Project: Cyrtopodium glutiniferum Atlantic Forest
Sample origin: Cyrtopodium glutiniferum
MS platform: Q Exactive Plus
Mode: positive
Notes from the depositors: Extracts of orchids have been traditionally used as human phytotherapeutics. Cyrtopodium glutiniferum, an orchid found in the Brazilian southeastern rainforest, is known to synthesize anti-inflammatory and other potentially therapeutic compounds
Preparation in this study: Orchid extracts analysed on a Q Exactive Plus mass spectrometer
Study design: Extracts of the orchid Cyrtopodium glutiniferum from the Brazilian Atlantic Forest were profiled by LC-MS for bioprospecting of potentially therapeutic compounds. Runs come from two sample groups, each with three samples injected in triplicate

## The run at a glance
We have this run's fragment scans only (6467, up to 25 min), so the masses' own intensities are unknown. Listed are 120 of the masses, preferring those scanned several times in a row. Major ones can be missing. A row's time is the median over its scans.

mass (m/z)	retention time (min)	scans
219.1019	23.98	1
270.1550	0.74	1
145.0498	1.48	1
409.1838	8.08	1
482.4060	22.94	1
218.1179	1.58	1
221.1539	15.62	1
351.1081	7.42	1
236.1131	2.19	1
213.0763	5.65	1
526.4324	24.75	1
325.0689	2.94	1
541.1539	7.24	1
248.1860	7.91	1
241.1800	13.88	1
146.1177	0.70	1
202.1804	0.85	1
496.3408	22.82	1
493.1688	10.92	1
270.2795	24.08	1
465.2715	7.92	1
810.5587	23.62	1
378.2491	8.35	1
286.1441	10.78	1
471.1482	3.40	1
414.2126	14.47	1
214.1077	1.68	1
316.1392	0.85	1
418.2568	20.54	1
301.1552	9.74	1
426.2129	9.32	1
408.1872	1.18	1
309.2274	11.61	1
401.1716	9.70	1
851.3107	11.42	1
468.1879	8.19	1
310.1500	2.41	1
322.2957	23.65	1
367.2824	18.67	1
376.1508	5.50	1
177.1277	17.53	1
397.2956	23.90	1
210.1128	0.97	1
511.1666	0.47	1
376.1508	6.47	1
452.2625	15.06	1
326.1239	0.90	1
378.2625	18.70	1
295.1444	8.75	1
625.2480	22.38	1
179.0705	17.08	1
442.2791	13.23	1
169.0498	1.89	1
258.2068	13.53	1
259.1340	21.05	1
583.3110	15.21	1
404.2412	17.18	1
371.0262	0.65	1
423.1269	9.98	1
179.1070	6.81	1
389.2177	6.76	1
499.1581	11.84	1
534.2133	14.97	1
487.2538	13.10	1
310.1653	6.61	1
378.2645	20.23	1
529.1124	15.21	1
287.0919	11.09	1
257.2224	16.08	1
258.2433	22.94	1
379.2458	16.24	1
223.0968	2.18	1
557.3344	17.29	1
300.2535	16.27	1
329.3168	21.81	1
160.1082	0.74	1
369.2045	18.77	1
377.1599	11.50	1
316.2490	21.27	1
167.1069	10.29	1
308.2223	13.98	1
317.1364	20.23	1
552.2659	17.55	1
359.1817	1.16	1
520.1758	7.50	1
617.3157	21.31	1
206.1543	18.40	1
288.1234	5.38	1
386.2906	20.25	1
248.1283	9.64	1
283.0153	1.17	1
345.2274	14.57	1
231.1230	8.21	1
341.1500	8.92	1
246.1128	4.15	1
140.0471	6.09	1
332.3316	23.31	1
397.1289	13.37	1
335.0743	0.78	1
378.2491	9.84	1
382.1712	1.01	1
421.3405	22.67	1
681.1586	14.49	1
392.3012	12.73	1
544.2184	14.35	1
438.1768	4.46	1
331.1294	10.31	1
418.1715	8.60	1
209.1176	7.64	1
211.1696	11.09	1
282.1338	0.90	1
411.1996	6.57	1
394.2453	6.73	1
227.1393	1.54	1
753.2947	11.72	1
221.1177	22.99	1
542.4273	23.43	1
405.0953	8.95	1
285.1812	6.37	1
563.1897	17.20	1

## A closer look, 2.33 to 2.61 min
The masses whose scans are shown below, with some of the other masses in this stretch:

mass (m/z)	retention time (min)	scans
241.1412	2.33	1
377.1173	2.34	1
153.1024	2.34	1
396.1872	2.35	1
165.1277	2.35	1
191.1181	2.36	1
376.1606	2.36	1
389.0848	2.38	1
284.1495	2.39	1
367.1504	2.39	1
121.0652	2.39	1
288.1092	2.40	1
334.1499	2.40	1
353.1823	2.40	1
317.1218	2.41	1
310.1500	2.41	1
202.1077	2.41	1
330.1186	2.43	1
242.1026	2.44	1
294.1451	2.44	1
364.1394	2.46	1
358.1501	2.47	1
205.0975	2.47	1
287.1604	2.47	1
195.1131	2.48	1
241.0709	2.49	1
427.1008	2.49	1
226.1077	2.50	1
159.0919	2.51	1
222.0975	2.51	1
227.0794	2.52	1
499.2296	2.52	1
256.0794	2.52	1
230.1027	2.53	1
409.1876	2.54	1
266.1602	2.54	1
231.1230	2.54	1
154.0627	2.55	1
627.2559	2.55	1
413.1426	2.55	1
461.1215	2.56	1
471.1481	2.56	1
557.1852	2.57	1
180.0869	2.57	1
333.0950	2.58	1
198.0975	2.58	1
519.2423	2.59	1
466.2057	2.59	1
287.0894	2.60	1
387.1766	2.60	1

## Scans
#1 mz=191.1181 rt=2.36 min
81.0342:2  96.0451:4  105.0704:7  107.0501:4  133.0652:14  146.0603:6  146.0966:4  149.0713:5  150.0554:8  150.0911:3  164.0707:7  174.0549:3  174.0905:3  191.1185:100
Best ion formula, uncertain: C11H15N2O+. Estimated probability 0.79.
Peaks:
81.0342 C5H5O+
96.0451 C5H6NO+ (C6H9N lost)
105.0704 C8H9+ (C3H6N2O lost)
107.0501 C7H7O+ (C4H8N2 lost)
133.0652 C9H9O+ (C2H6N2 lost)
146.0603 C9H8NO+ (C2H7N lost)
146.0966 C10H12N+ (CH3NO lost)
149.0713 C8H9N2O+ (C3H6 lost)
150.0911 C9H12NO+ (C2H3N lost)
191.1185 precursor

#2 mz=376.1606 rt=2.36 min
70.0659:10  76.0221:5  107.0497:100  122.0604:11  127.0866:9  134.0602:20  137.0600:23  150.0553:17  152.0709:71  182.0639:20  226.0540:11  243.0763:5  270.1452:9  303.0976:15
By mass alone: 152.0709 C8H10NO2+, 150.0553 C8H8NO2+, 122.0604 C7H8NO+, 107.0497 C7H7O+, 70.0659 C4H8N+.

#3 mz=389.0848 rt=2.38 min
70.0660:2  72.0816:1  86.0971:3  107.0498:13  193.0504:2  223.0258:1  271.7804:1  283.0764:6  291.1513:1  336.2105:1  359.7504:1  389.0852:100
By mass alone: 107.0498 C7H7O+, 86.0971 C5H12N+, 72.0816 C4H10N+. Ranked ion formulas (unconfirmed): C15H21N2O6S2+ 0.12.

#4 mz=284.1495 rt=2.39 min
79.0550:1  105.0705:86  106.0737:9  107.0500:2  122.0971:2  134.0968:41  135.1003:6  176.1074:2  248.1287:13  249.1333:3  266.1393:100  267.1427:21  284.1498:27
Likely formula C14H21NO5 ([M+H]+, ion C14H22NO5+). Estimated probability 1.00.
Possible structures for C14H21NO5 [M+H]+ (probability):
3,4,5,6-tetrahydroxy-2-(2-phenylethylamino)hexanal, O=CC(NCCc1ccccc1)C(O)C(O)C(O)CO 11%
OCC1OC(O)(CNCCc2ccccc2)C(O)C1O (in silico) 5%
OC1COC(O)(CNCCc2ccccc2)C(O)C1O (in silico) 5%
OCC1(O)OC(CNCCc2ccccc2)C(O)C1O 3%
not listed 76%
Peaks:
105.0705 C8H9+
134.0968 C9H12N+
248.1287 C14H18NO3+ (2 H2O lost)
266.1393 C14H20NO4+ (H2O lost)
284.1498 precursor

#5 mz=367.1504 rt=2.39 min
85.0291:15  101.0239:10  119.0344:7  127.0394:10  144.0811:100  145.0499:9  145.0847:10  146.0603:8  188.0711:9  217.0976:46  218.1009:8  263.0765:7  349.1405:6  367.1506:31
Likely formula C17H22N2O7 ([M+H]+, ion C17H23N2O7+). Estimated probability 0.99.
Peaks:
85.0291 C4H5O2+
101.0239 C4H5O3+
119.0344 C4H7O4+
127.0394 C6H7O3+
144.0811 C10H10N+
145.0499 C6H9O4+
146.0603 C9H8NO+
188.0711 C11H10NO2+
217.0976 C12H13N2O2+
349.1405 C17H21N2O6+ (H2O lost)
367.1506 precursor

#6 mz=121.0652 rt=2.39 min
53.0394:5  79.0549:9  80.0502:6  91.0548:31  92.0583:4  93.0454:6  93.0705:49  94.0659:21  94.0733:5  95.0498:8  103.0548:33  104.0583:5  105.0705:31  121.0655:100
Composition C8H9O+; not identified further. Estimated probability 1.00.
Peaks:
53.0394 C4H5+ (C4H4O lost)
79.0549 C6H7+ (C2H2O lost)
91.0548 C7H7+ (CH2O lost)
93.0705 C7H9+ (CO lost)
95.0498 C6H7O+ (C2H2 lost)
103.0548 C8H7+ (H2O lost)
121.0655 precursor

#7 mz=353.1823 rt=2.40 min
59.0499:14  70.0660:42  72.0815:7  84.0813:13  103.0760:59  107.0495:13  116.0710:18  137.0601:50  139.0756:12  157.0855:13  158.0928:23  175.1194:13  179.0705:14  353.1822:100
Best ion formula, uncertain: C16H25N4O5+. Another ion of the same compound would help confirm this. Estimated probability 0.57.
Peaks:
59.0499 C3H7O+
70.0660 C4H8N+
72.0815 C4H10N+
84.0813 C5H10N+
103.0760 C5H11O2+
107.0495 C7H7O+
116.0710 C5H10NO2+
137.0601 C8H9O2+
139.0756 C8H11O2+
158.0928 C6H12N3O2+
175.1194 C6H15N4O2+
179.0705 C10H11O3+
353.1822 precursor

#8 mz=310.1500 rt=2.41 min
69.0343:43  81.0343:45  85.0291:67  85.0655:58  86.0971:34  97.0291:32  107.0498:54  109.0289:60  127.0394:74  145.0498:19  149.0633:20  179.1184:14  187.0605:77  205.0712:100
Composition C12H24NO8+; not identified further. Estimated probability 0.99.
Peaks:
69.0343 C4H5O+
81.0343 C5H5O+
85.0291 C4H5O2+
85.0655 C5H9O+
97.0291 C5H5O2+
107.0498 C7H7O+
109.0289 C6H5O2+
127.0394 C6H7O3+
145.0498 C6H9O4+
205.0712 C8H13O6+

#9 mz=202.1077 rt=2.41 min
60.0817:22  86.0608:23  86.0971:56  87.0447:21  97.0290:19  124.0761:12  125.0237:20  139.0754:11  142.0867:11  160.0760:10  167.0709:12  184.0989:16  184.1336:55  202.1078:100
Composition C9H16NO4+; not identified further. Estimated probability 0.94.
Peaks:
60.0817 C3H10N+
86.0608 C4H8NO+
86.0971 C5H12N+
87.0447 C4H7O2+
97.0290 C5H5O2+
124.0761 C7H10NO+ (C2H6O3 lost)
125.0237 C6H5O3+
139.0754 C8H11O2+ (CH5NO2 lost)
142.0867 C7H12NO2+ (C2H4O2 lost)
167.0709 C9H11O3+ (H2O + NH3 lost)
202.1078 precursor

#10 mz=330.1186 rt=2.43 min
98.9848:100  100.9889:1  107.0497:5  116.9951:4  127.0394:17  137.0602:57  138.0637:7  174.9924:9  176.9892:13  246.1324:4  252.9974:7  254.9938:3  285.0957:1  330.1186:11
Precursor loses C8H13NO5 to 127.0394. By mass alone: 127.0394 C6H7O3+.

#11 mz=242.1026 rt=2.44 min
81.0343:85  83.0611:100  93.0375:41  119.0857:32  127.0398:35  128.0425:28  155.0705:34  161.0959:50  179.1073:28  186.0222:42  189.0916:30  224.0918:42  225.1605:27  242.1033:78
Best ion formula, uncertain: C11H16NO5+. Estimated probability 0.72.
Peaks:
81.0343 C5H5O+
119.0857 C9H11+
127.0398 C6H7O3+
155.0705 C8H11O3+ (C3H5NO2 lost)
242.1033 precursor

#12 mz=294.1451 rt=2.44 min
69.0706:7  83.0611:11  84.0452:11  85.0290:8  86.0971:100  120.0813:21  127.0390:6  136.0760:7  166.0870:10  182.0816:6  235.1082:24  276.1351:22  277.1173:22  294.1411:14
Best ion formula, uncertain: C14H20N3O4+. The call may need more than this one scan. Estimated probability 0.68.
Possible structures for C14H19N3O4 [M+H]+ (probability):
Phe-Gln, NC(=O)CCC(NC(=O)C(N)Cc1ccccc1)C(=O)O 48%
not listed 52%
Peaks:
69.0706 C5H9+
83.0611 C4H7N2+
84.0452 C4H6NO+
85.0290 C4H5O2+
86.0971 C5H12N+
120.0813 C8H10N+
127.0390 C6H7O3+
136.0760 C8H10NO+
166.0870 C9H12NO2+
182.0816 C9H12NO3+
235.1082 C12H15N2O3+ (C2H5NO lost)
276.1351 C14H18N3O3+ (H2O lost)

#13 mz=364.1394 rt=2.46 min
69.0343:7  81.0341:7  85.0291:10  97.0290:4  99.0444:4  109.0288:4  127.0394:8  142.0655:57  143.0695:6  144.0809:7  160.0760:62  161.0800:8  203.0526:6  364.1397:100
Likely formula C18H21NO7 ([M+H]+, ion C18H22NO7+). Estimated probability 0.97.
Possible structures for C18H21NO7 [M+H]+ (probability):
CC(=O)OCC1OC(OCc2cnc3ccccc3c2)C(O)C(O)C1O (in silico) 8%
CC(=O)OCC1OC(OCc2ccc3cccnc3c2)C(O)C(O)C1O (in silico) 3%
not listed 89%
Peaks:
69.0343 C4H5O+
81.0341 C5H5O+
85.0291 C4H5O2+
97.0290 C5H5O2+
99.0444 C5H7O2+
109.0288 C6H5O2+
127.0394 C6H7O3+
142.0655 C10H8N+
144.0809 C10H10N+
160.0760 C10H10NO+
364.1397 precursor

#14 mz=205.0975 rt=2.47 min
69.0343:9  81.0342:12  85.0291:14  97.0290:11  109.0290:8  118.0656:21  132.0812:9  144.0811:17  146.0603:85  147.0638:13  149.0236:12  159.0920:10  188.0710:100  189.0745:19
[M+H]+ of C11H12N2O2. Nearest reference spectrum Tryptophan, NC(Cc1c[nH]c2ccccc12)C(=O)O; the fit is partial, so an isomer is as likely. The isomer O=C(O)CNCc1c[nH]c2ccccc12 fits about as well.
Peaks:
118.0656 C8H8N+ (C3H5NO2 lost)
132.0812 C9H10N+ (C2H3NO2 lost)
144.0811 C10H10N+ (CH3NO2 lost)
146.0603 C9H8NO+ (C2H5NO lost)
159.0920 C10H11N2+ (CH2O2 lost)
188.0710 C11H10NO2+ (NH3 lost)

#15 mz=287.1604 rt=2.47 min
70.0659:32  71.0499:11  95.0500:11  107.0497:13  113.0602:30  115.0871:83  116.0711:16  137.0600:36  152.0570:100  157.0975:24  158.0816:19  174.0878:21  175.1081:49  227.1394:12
Likely formula C13H22N2O5 ([M+H]+, ion C13H23N2O5+). Estimated probability 0.98.
Peaks:
70.0659 C4H8N+
71.0499 C4H7O+
95.0500 C6H7O+
107.0497 C7H7O+
113.0602 C6H9O2+
115.0871 C5H11N2O+
116.0711 C5H10NO2+
137.0600 C8H9O2+
152.0570 C4H10NO5+
157.0975 C7H13N2O2+
158.0816 C7H12NO3+
175.1081 C7H15N2O3+
227.1394 C11H19N2O3+ (C2H4O2 lost)

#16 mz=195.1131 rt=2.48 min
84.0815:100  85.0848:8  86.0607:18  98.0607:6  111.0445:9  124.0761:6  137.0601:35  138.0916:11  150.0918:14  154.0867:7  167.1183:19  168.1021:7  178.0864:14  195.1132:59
Composition C10H15N2O2+; not identified further. Estimated probability 1.00.
Peaks:
84.0815 C5H10N+
86.0607 C4H8NO+
98.0607 C5H8NO+ (C5H7NO lost)
111.0445 C6H7O2+ (C4H8N2 lost)
124.0761 C7H10NO+ (C3H5NO lost)
137.0601 C8H9O2+ (C2H6N2 lost)
138.0916 C8H12NO+ (C2H3NO lost)
150.0918 C9H12NO+ (CH3NO lost)
154.0867 C8H12NO2+ (C2H3N lost)
167.1183 C9H15N2O+ (CO lost)
168.1021 C9H14NO2+ (HCN lost)
178.0864 C10H12NO2+ (NH3 lost)
195.1132 precursor

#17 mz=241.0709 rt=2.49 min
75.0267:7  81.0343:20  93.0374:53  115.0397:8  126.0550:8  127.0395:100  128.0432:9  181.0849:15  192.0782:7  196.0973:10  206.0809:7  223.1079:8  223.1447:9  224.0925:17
By mass alone: 127.0395 C6H7O3+, 115.0397 C5H7O3+, 81.0343 C5H5O+.

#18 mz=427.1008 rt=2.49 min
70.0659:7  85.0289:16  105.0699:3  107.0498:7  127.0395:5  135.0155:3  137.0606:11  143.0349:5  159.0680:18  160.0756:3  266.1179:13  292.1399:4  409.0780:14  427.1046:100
By mass alone: 143.0349 C6H7O4+, 137.0606 C8H9O2+, 127.0395 C6H7O3+, 107.0498 C7H7O+, 85.0289 C4H5O2+, 70.0659 C4H8N+.

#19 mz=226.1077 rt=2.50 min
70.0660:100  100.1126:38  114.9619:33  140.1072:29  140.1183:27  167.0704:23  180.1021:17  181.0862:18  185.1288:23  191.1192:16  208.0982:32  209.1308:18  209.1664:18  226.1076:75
Composition C11H16NO4+; not identified further. Estimated probability 0.97.
Peaks:
70.0660 C4H8N+
140.1072 C8H14NO+ (C3H2O3 lost)
167.0704 C9H11O3+ (C2H5NO lost)
180.1021 C10H14NO2+ (CH2O2 lost)
181.0862 C10H13O3+ (CH3NO lost)
208.0982 C11H14NO3+ (H2O lost)
226.1076 precursor

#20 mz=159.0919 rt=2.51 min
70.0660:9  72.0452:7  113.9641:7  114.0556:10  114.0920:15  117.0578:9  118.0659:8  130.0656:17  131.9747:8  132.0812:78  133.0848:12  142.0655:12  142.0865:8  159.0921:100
Likely formula C10H10N2 ([M+H]+, ion C10H11N2+). Estimated probability 0.96.
Possible structures for C10H10N2 [M+H]+ (probability):
1,5-Naphthalenediamine, Nc1cccc2c(N)cccc12 34%
not listed 66%
Peaks:
70.0660 C4H8N+ (C6H3N lost)
117.0578 C8H7N+•
118.0659 C8H8N+ (C2H3N lost)
130.0656 C9H8N+ (CH3N lost)
132.0812 C9H10N+ (HCN lost)
142.0655 C10H8N+ (NH3 lost)
159.0921 precursor

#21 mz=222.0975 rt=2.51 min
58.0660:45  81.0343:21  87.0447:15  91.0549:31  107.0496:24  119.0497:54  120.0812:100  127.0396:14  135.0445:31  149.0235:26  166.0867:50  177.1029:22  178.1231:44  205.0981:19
Best ion formula, uncertain: C8H16NO6+.

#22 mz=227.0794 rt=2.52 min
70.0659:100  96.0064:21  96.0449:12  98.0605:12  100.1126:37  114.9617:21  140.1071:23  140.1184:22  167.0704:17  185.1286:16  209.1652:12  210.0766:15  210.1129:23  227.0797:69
Appears at about the same time as scan 14, and together they fit one molecule, C11H12N2O2, as [M+H]+ there and [M+Na]+ here. That would make the ion C11H12N2NaO2+.
Peaks:
70.0659 C4H8N+
96.0064 C2H3NNaO2+
96.0449 C5H6NO+
98.0605 C5H8NO+
167.0704 C10H10NNa+•
210.0766 C11H11N2NaO+•
227.0797 precursor

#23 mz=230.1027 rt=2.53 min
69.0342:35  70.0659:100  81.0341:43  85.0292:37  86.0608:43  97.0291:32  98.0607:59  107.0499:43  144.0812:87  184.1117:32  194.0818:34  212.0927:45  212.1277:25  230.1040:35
Composition C10H16NO5+; not identified further. Estimated probability 1.00.
Peaks:
69.0342 C4H5O+
70.0659 C4H8N+
81.0341 C5H5O+
85.0292 C4H5O2+
86.0608 C4H8NO+
97.0291 C5H5O2+
98.0607 C5H8NO+
107.0499 C7H7O+
194.0818 C10H12NO3+ (2 H2O lost)
212.0927 C10H14NO4+ (H2O lost)
230.1040 precursor

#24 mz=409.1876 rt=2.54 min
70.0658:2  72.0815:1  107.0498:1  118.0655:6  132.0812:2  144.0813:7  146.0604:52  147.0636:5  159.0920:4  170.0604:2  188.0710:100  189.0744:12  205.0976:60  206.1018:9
Appears at about the same time as scan 14, and the two masses fit one molecule, C11H12N2O2, as [M+H]+ there and [2M+H]+ here. The ion is then C22H25N4O4+.
Peaks:
118.0655 C8H8N+
144.0813 C10H10N+
146.0604 C9H8NO+
159.0920 C10H11N2+
188.0710 C11H10NO2+
205.0976 C11H13N2O2+

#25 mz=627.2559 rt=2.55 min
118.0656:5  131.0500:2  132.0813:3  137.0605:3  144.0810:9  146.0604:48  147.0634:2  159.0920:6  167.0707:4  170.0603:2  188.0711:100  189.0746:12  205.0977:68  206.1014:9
By mass alone: 159.0920 C10H11N2+, 146.0604 C9H8NO+, 144.0810 C10H10N+, 118.0656 C8H8N+.

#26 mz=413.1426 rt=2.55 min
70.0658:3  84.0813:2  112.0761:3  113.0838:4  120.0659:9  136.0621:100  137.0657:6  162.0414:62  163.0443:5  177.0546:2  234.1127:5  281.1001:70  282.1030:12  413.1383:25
Putatively N6-Threonylcarbamoyladenosine (C15H20N6O8, [M+H]+): CC(O)C(NC(=O)Nc1ncnc2c1ncn2C1OC(CO)C(O)C1O)C(=O)O.
Peaks:
120.0659 C4H10NO3+ (*NC(C(=O)O)C(C)O)
136.0621 C5H6N5+ protonated adenine
281.1001 C10H13N6O4+ (*n1cnc2c(NC(=O)NC(C(=O)O)C(C)O)ncnc21)

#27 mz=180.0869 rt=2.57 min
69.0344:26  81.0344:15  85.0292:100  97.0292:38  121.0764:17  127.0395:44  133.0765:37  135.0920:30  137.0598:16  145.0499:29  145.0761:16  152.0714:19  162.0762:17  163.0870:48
Composition C6H14NO5+; not identified further. Estimated probability 0.99.
Possible structures for C6H13NO5 [M+H]+ (probability):
2-amino-3,4,5,6-tetrahydroxyhexanal, NC(C=O)C(O)C(O)C(O)CO 10%
Kanosamine, NC(C(O)C=O)C(O)C(O)CO 8%
2-amino-6-(hydroxymethyl)oxane-3,4,5-triol, NC1OC(CO)C(O)C(O)C1O 6%
not listed 76%
Peaks:
69.0344 C4H5O+
81.0344 C5H5O+
85.0292 C4H5O2+
97.0292 C5H5O2+
127.0395 C6H7O3+ (2 H2O + NH3 lost)
145.0499 C6H9O4+ (H2O + NH3 lost)
162.0762 C6H12NO4+ (H2O lost)

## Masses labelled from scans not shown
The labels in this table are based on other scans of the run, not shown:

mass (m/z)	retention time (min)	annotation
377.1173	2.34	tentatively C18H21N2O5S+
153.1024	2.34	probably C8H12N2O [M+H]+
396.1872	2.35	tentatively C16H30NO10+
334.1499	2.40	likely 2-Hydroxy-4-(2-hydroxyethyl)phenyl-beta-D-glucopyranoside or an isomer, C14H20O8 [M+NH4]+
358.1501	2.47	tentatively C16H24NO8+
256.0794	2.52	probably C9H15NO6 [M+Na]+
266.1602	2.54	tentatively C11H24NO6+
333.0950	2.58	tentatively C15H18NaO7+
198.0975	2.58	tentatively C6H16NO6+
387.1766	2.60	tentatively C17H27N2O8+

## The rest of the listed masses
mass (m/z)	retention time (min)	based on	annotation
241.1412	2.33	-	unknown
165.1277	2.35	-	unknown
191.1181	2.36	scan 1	tentatively C11H15N2O+
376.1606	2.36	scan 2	unknown
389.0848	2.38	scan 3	unknown
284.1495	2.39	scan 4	probably C14H21NO5 [M+H]+
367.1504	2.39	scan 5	probably C17H22N2O7 [M+H]+
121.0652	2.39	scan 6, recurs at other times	C8H9O+ (perhaps background, or a peak's tail)
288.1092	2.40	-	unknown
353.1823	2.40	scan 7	tentatively C16H25N4O5+
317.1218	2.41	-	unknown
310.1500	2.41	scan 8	C12H24NO8+
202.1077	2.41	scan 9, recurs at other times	C9H16NO4+ (perhaps background, or a peak's tail)
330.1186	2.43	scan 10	unknown
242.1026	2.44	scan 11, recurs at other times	tentatively C11H16NO5+ (perhaps background, or a peak's tail)
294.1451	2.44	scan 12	tentatively C14H20N3O4+
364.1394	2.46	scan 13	probably C18H21NO7 [M+H]+
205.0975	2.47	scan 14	tentatively Tryptophan or an isomer, C11H12N2O2 [M+H]+
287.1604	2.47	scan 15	probably C13H22N2O5 [M+H]+
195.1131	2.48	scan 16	C10H15N2O2+
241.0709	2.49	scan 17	unknown
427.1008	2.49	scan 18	unknown
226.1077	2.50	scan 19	C11H16NO4+
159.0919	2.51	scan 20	probably C10H10N2 [M+H]+
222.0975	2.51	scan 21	tentatively C8H16NO6+
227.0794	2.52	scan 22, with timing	probably [M+Na]+ of the molecule that gives 205.0975 (tentatively Tryptophan or an isomer)
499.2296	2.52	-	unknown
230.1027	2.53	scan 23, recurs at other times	C10H16NO5+ (perhaps background, or a peak's tail)
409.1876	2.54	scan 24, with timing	probably [2M+H]+ of the molecule that gives 205.0975 (tentatively Tryptophan or an isomer)
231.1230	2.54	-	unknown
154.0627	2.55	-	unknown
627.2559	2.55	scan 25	unknown
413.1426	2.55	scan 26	putatively N6-Threonylcarbamoyladenosine, C15H20N6O8 [M+H]+
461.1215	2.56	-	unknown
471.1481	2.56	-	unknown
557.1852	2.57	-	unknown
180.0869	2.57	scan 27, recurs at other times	C6H14NO5+ (perhaps background, or a peak's tail)
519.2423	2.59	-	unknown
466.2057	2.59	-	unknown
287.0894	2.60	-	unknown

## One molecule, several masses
- At 2.47 min, 3 masses probably come from one molecule, tentatively Tryptophan or an isomer (C11H12N2O2): 205.0975 [M+H]+, 227.0794 [M+Na]+ and 409.1876 [2M+H]+.